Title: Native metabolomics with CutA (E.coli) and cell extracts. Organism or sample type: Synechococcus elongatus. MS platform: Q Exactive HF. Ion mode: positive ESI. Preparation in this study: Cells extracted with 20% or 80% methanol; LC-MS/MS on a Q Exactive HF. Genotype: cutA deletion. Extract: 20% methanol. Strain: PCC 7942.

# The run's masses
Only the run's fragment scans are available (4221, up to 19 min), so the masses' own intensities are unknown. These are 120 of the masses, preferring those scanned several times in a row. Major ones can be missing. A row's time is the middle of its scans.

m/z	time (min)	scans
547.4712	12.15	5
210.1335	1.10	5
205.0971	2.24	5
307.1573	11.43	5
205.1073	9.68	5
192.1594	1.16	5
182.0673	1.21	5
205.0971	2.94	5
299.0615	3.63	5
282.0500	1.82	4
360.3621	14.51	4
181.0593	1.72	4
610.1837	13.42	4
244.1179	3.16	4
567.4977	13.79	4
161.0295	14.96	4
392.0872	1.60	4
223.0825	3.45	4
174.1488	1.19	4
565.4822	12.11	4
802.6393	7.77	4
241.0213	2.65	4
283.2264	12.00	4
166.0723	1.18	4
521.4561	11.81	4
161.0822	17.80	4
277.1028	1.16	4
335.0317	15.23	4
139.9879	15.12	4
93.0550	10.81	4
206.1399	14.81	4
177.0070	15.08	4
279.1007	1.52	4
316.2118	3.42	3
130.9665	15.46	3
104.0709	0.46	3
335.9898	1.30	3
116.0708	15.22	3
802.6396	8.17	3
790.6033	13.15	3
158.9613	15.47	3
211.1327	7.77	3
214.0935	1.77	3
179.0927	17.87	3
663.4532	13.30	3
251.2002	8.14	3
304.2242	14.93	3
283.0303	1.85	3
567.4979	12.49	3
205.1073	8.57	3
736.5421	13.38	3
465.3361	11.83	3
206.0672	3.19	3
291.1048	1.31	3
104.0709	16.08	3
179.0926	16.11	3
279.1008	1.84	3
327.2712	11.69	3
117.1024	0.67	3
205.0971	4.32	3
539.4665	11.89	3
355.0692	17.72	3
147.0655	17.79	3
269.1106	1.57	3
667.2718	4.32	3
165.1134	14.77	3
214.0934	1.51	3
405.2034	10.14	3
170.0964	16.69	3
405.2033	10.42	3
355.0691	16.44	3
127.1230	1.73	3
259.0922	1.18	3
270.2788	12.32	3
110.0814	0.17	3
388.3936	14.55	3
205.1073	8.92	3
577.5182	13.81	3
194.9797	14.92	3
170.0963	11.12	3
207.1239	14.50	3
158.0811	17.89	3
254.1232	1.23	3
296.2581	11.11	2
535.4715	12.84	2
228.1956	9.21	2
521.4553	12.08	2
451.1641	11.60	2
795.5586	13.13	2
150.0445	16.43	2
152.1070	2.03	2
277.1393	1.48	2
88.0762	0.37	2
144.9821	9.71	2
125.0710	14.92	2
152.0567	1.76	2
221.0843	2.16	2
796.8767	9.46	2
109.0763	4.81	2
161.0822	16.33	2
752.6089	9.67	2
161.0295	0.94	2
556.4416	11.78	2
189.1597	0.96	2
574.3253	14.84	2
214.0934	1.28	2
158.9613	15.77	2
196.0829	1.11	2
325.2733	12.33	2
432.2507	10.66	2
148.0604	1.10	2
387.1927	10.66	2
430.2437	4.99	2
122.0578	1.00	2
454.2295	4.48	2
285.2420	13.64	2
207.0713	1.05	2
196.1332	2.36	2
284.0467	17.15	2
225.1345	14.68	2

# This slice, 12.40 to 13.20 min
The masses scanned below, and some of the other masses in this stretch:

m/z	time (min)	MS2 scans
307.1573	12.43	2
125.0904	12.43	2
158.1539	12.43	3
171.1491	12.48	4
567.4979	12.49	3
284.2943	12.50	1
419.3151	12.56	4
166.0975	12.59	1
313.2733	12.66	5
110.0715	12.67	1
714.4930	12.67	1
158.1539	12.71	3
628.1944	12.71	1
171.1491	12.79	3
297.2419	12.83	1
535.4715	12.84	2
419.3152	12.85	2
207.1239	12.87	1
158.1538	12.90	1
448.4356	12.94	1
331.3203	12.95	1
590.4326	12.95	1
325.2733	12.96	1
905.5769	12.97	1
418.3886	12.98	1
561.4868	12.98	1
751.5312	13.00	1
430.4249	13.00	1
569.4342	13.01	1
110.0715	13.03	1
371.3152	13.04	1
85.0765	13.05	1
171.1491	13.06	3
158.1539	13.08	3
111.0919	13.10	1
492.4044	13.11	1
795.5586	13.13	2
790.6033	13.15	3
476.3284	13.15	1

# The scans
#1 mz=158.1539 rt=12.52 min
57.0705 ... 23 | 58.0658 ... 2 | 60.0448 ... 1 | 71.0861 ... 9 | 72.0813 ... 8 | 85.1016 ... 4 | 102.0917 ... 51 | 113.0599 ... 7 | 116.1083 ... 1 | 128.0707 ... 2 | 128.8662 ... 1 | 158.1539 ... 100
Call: Mass differences fit C4H8 to 102.0917. Ion C9H20NO+, likely [M+H]+ of C9H19NO; structure open.

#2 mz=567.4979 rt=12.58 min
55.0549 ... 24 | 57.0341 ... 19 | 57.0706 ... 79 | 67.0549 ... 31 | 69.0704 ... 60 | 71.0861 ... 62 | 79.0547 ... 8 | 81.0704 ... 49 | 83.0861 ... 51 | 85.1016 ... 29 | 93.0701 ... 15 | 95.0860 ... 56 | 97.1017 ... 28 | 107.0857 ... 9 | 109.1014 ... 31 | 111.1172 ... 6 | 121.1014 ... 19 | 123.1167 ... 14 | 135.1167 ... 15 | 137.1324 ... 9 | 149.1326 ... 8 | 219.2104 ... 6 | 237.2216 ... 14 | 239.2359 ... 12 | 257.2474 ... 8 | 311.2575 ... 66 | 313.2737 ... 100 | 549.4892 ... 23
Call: Mass differences fit H2O to 549.4892. Fragment formulas: 313.2737 C19H37O3+, 95.0860 C7H11+, 83.0861 C6H11+, 71.0861 C5H11+, 69.0704 C5H9+, 57.0706 C4H9+. Ion C35H67O5+, likely [M+H]+ of C35H66O5; structure open. Likely class: Glycerolipids.

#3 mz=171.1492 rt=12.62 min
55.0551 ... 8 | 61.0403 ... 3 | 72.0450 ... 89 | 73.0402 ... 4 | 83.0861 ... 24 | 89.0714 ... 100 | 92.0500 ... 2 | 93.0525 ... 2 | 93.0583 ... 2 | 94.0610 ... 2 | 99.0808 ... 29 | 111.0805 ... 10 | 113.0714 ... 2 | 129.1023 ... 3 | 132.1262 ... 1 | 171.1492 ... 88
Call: Assigned product ions: 89.0714 C3H9N2O+, 72.0450 C3H6NO+. Ion C9H19N2O+, likely [M+H]+ of C9H18N2O; structure open.
Chance of each structure for C9H18N2O [M+H]+: 3-Cyclohexyl-1,1-dimethylurea, CN(C)C(=O)NC1CCCCC1: 0.27; other: 0.73

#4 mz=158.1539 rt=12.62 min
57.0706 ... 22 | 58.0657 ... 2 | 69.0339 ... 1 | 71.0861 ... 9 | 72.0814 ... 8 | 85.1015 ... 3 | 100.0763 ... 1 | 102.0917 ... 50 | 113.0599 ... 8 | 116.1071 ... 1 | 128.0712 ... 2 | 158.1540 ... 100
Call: Mass differences fit C4H8 to 102.0917. Ion C9H20NO+, likely [M+H]+ of C9H19NO; structure open.

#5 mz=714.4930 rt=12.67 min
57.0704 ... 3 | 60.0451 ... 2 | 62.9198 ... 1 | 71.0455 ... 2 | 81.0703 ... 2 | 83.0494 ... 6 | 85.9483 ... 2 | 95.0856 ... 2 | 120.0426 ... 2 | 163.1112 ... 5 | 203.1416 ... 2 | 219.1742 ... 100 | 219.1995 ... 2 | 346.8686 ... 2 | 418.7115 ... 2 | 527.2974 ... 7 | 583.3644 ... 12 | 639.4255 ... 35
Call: Tentative formulas, best first: C42H68NO8+ 0.69. If right, neutral C42H67NO8, [M+H]+. Assuming C42H68NO8+: fragment formulas: 639.4255 C39H59O7+, 583.3644 C35H51O7+, 219.1742 C15H23O+. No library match.

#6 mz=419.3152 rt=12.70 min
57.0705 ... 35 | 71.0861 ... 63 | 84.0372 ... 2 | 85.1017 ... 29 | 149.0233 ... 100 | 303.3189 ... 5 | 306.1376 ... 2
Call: Small ions: 85.1017 C6H13+, 71.0861 C5H11+. Formula: undetermined. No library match.

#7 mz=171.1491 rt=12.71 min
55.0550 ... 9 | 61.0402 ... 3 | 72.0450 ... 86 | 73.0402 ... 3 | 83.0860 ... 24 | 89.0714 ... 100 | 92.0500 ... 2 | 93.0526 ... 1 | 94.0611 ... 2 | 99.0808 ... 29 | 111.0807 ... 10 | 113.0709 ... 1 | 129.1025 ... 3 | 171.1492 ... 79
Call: Peaks explained: 99.0808 C6H11O+, 89.0714 C3H9N2O+, 83.0860 C6H11+, 72.0450 C3H6NO+. Ion C9H19N2O+, likely [M+H]+ of C9H18N2O; structure open.
Chance of each structure for C9H18N2O [M+H]+: 3-Cyclohexyl-1,1-dimethylurea, CN(C)C(=O)NC1CCCCC1: 0.27; other: 0.73

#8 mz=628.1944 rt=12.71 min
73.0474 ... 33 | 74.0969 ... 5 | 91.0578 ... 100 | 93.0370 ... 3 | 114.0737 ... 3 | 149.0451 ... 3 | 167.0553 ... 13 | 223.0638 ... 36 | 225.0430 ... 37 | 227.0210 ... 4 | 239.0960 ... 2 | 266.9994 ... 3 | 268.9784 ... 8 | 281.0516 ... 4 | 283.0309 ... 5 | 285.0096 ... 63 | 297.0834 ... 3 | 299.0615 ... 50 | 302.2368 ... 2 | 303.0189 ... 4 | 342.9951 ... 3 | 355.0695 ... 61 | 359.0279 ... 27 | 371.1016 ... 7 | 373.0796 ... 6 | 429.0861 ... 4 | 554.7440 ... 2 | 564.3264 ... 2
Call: Reads as siloxane background ion.

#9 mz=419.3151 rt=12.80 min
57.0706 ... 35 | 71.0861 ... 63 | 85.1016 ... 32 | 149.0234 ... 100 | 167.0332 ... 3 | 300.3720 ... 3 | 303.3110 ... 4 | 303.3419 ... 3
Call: Small ions: 85.1016 C6H13+, 71.0861 C5H11+. Formula: undetermined. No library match.

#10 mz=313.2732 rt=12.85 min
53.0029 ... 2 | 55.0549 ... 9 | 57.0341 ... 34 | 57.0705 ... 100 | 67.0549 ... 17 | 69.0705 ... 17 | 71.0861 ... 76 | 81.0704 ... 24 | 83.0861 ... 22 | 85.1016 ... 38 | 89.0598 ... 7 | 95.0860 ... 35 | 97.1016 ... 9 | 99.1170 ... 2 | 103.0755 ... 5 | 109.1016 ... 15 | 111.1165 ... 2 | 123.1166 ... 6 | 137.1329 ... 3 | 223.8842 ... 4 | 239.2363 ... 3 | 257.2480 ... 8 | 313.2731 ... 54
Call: Assigned ions: 95.0860 C7H11+, 85.1016 C6H13+, 71.0861 C5H11+, 57.0705 C4H9+. Probably MG 16:0, C19H38O4, as [M+H-H2O]+.

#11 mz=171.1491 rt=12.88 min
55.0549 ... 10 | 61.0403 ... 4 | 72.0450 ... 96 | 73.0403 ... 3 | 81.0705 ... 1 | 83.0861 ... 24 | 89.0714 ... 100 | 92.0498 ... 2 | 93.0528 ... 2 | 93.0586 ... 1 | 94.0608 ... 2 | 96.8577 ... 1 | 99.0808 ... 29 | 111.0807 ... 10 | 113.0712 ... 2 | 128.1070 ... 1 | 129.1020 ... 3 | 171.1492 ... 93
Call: Peaks explained: 111.0807 C7H11O+, 99.0808 C6H11O+, 89.0714 C3H9N2O+, 83.0861 C6H11+, 72.0450 C3H6NO+, 55.0549 C4H7+. Ion C9H19N2O+, likely [M+H]+ of C9H18N2O; structure open.
Chance of each structure for C9H18N2O [M+H]+: 3-Cyclohexyl-1,1-dimethylurea, CN(C)C(=O)NC1CCCCC1: 0.27; other: 0.73

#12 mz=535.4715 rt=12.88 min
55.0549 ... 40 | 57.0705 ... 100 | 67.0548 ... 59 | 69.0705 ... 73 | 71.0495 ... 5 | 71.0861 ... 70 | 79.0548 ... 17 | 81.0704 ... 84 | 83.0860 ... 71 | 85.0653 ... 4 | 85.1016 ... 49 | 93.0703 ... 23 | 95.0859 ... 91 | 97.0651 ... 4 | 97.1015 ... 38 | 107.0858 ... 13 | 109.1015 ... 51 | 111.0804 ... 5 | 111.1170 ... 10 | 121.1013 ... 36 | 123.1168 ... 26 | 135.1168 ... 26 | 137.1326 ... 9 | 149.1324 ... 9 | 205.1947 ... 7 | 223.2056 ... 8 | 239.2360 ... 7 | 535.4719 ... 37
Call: Assigned ions: 95.0859 C7H11+, 57.0705 C4H9+. Ion C34H63O4+, likely [M+H-H2O]+ of C34H64O5; structure open. Likely class: Glycerolipids.

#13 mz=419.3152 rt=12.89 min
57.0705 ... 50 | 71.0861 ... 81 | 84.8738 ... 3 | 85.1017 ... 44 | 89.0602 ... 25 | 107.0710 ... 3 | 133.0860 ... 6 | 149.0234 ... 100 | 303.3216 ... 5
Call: Small ions: 133.0860 C6H13O3+, 89.0602 C4H9O2+, 85.1017 C6H13+, 71.0861 C5H11+. Possible markers: 89.0602 (polyethylene glycol unit). Formula: undetermined. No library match.

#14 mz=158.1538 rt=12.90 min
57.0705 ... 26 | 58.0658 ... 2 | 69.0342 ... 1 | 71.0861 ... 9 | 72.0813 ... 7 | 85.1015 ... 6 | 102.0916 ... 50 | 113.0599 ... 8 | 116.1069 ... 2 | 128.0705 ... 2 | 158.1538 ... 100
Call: Mass differences fit C4H8 to 102.0916. Assigned ions: 102.0916 C5H12NO+, 57.0705 C4H9+. Ion C9H20NO+, likely [M+H]+ of C9H19NO; structure open.

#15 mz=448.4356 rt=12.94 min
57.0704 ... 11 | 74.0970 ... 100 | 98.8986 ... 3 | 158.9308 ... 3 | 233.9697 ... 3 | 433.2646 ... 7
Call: Small ions: 74.0970 C4H12N+, 57.0704 C4H9+. Formula: undetermined. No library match.

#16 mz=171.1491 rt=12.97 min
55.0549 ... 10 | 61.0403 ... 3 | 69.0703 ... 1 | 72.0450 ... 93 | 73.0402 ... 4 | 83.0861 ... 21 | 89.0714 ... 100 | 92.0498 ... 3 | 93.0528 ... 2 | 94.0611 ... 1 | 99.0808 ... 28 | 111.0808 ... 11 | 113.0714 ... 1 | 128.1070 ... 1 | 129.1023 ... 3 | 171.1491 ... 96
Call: Fragment formulas: 89.0714 C3H9N2O+, 72.0450 C3H6NO+. Ion C9H19N2O+, likely [M+H]+ of C9H18N2O; structure open.
Chance of each structure for C9H18N2O [M+H]+: 3-Cyclohexyl-1,1-dimethylurea, CN(C)C(=O)NC1CCCCC1: 0.27; other: 0.73

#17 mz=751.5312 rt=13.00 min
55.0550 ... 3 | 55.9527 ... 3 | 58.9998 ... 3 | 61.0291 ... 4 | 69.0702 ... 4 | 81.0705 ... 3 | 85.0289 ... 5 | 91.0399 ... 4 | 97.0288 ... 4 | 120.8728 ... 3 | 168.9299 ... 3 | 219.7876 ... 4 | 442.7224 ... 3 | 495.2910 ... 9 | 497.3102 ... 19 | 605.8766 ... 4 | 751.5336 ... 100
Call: Small ions: 97.0288 C5H5O2+, 85.0289 C4H5O2+, 81.0705 C6H9+, 69.0702 C5H9+. Formula: undetermined. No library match.

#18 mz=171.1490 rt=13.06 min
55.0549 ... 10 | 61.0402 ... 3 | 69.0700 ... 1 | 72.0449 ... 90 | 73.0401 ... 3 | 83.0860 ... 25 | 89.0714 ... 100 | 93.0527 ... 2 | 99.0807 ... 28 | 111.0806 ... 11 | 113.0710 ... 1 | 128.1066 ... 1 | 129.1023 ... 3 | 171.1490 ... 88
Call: Ion C9H19N2O+, likely [M+H]+ of C9H18N2O; structure open.
Chance of each structure for C9H18N2O [M+H]+: 3-Cyclohexyl-1,1-dimethylurea, CN(C)C(=O)NC1CCCCC1: 0.27; other: 0.73

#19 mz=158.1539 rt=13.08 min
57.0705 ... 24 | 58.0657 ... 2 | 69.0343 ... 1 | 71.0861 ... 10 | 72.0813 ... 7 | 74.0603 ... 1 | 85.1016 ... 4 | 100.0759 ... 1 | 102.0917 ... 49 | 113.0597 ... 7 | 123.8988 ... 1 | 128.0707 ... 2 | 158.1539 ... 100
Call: Mass differences fit C4H8 to 102.0917. Peaks explained: 102.0917 C5H12NO+, 57.0705 C4H9+. Ion C9H20NO+, likely [M+H]+ of C9H19NO; structure open.

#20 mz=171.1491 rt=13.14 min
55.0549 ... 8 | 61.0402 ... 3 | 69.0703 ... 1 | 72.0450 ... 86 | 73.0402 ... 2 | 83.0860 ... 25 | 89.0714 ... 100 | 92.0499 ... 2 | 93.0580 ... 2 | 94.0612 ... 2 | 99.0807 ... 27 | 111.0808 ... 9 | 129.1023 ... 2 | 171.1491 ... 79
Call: Ion C9H19N2O+, likely [M+H]+ of C9H18N2O; structure open.
Chance of each structure for C9H18N2O [M+H]+: 3-Cyclohexyl-1,1-dimethylurea, CN(C)C(=O)NC1CCCCC1: 0.27; other: 0.73

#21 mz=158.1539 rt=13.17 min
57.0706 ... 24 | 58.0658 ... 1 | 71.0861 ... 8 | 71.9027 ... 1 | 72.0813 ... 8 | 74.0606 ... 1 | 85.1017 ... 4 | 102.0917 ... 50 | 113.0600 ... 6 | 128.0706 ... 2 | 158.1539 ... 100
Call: Mass differences fit C4H8 to 102.0917. Fragment formulas: 102.0917 C5H12NO+, 57.0706 C4H9+. Ion C9H20NO+, likely [M+H]+ of C9H19NO; structure open.

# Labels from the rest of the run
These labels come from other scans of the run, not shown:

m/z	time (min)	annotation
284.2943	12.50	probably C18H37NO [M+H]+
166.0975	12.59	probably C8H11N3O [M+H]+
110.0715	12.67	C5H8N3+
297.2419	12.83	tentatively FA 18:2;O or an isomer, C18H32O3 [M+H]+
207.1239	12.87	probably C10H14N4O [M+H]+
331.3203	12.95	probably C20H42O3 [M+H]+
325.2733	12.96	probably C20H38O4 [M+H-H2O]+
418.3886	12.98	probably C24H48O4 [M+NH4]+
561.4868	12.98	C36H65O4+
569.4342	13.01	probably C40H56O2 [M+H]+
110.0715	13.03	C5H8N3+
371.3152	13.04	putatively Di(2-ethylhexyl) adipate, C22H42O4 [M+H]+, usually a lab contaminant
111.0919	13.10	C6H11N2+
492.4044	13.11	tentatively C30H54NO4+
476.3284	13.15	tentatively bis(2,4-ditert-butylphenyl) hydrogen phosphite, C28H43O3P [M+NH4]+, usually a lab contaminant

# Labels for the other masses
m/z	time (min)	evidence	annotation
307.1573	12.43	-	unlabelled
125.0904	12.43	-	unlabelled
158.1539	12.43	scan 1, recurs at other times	probably C9H19NO [M+H]+ (perhaps background, or a peak's tail)
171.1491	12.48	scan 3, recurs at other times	probably C9H18N2O [M+H]+ (perhaps background, or a peak's tail)
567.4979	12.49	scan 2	probably C35H66O5 [M+H]+
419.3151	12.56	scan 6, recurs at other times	unlabelled (perhaps background, or a peak's tail)
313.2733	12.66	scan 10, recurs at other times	likely MG 16:0, C19H38O4 [M+H-H2O]+ (perhaps background, or a peak's tail)
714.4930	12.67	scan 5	unlabelled
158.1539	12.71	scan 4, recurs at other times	probably C9H19NO [M+H]+ (perhaps background, or a peak's tail)
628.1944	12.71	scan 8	probably a siloxane background ion
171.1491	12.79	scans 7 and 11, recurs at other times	probably C9H18N2O [M+H]+ (perhaps background, or a peak's tail)
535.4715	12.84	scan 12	probably C34H64O5 [M+H-H2O]+
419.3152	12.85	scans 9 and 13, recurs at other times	unlabelled (perhaps background, or a peak's tail)
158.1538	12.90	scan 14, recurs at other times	probably C9H19NO [M+H]+ (perhaps background, or a peak's tail)
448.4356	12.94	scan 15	unlabelled
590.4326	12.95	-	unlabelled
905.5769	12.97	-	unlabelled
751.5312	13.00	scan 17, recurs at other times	unlabelled (perhaps background, or a peak's tail)
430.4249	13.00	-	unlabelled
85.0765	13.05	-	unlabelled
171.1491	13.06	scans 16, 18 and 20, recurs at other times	probably C9H18N2O [M+H]+ (perhaps background, or a peak's tail)
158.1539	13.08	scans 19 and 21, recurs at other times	probably C9H19NO [M+H]+ (perhaps background, or a peak's tail)
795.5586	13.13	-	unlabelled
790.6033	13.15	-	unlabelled